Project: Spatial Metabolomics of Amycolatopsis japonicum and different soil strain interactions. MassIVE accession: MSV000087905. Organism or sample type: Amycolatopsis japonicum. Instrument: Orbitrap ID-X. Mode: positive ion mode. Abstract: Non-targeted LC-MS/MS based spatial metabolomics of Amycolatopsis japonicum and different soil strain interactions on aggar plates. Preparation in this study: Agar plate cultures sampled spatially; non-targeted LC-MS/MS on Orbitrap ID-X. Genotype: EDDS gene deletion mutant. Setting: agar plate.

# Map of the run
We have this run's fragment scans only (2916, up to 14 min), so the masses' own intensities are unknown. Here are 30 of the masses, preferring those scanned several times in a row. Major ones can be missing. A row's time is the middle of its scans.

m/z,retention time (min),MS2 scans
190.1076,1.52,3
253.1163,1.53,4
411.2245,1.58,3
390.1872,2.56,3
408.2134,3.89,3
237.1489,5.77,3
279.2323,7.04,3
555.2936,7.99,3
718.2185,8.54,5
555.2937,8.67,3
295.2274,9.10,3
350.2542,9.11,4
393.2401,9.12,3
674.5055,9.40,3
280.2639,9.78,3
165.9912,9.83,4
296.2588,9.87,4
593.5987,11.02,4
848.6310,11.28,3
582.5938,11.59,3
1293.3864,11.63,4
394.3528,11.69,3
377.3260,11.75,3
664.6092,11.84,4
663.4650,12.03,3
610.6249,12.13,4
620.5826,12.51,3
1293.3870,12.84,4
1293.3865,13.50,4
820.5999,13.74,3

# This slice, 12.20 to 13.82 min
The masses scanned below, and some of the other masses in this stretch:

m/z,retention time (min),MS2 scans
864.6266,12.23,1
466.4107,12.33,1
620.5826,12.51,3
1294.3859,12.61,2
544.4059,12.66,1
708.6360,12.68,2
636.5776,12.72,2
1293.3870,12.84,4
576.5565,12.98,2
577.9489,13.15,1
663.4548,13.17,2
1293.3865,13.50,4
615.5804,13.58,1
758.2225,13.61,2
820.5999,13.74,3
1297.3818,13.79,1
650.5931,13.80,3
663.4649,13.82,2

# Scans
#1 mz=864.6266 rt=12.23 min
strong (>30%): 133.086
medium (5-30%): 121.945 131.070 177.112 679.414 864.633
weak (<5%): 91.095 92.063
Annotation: Ion C42H90NO16+, likely [M+NH4]+ of C42H86O16; structure open.
Possible structures for C42H86O16 [M+NH4]+ (probability): CCCCCCCCCCCCOCCOCCOCCOCCOCCOCCOCCOCCOCCOCCOCCOCCOCCOCCOCCO (50%); not listed (50%)
Peaks: m/z 131.070 C6H11O3+; m/z 133.086 C6H13O3+; m/z 177.112 C8H17O4+; m/z 864.633 precursor

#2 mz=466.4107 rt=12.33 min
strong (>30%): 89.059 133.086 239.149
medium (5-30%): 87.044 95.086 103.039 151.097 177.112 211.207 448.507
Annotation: [M+NH4]+ of C25H52O6; a weak lead is CCCCCCCCCCCCCCCOCCOCCOCCOCCOCCO or something close to it.
Peaks: m/z 87.044 C4H7O2+; m/z 95.086 C7H11+; m/z 103.039 C4H7O3+; m/z 151.097 C6H15O4+; m/z 239.149 C10H23O6+

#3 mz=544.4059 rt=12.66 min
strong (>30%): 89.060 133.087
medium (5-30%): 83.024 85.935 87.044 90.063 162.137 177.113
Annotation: Ion formula probably C26H58NO10+. This spectrum alone may not be enough to confirm it.
Peaks: m/z 87.044 C4H7O2+; m/z 89.060 C4H9O2+; m/z 133.087 C6H13O3+

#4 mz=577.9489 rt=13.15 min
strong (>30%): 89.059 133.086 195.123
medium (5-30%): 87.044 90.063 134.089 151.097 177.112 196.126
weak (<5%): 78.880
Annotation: Low-mass fragments fit 151.097 C6H15O4+, 133.086 C6H13O3+, 89.059 C4H9O2+, 87.044 C4H7O2+. Commonly read as 133.086 (polyethylene glycol unit), 89.059 (polyethylene glycol unit), though other structures fit. No formula scored well. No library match.

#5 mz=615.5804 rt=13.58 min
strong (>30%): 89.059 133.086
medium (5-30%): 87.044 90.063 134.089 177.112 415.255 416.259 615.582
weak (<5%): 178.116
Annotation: [M+Na]+ of C38H76N2O2; probably CCCCCCCCCCCCCCCCCC(=O)NCCNC(=O)CCCCCCCCCCCCCCCCC or a near isomer. This ion alone may not settle the call.
Peaks: m/z 87.044 C4H7O2+; m/z 615.582 precursor

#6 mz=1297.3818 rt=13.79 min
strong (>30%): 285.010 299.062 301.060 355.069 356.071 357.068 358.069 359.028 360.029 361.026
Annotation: Reads as siloxane background ion.

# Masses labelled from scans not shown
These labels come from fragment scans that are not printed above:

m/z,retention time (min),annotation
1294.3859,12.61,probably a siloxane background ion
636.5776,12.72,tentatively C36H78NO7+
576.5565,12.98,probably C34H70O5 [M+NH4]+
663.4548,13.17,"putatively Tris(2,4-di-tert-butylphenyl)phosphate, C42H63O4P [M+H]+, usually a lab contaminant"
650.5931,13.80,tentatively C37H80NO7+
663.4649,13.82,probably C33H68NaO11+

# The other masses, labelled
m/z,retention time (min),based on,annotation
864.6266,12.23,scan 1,probably C42H86O16 [M+NH4]+
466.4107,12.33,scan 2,"tentatively CCCCCCCCCCCCCCCOCCOCCOCCOCCOCCO or an isomer, C25H52O6 [M+NH4]+, usually a lab contaminant"
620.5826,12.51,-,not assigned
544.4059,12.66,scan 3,tentatively C26H58NO10+
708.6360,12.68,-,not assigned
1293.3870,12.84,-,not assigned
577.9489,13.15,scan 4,not assigned
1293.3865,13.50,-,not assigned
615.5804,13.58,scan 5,"likely CCCCCCCCCCCCCCCCCC(=O)NCCNC(=O)CCCCCCCCCCCCCCCCC or an isomer, C38H76N2O2 [M+Na]+, usually a lab contaminant"
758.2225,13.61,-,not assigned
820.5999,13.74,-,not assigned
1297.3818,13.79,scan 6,probably a siloxane background ion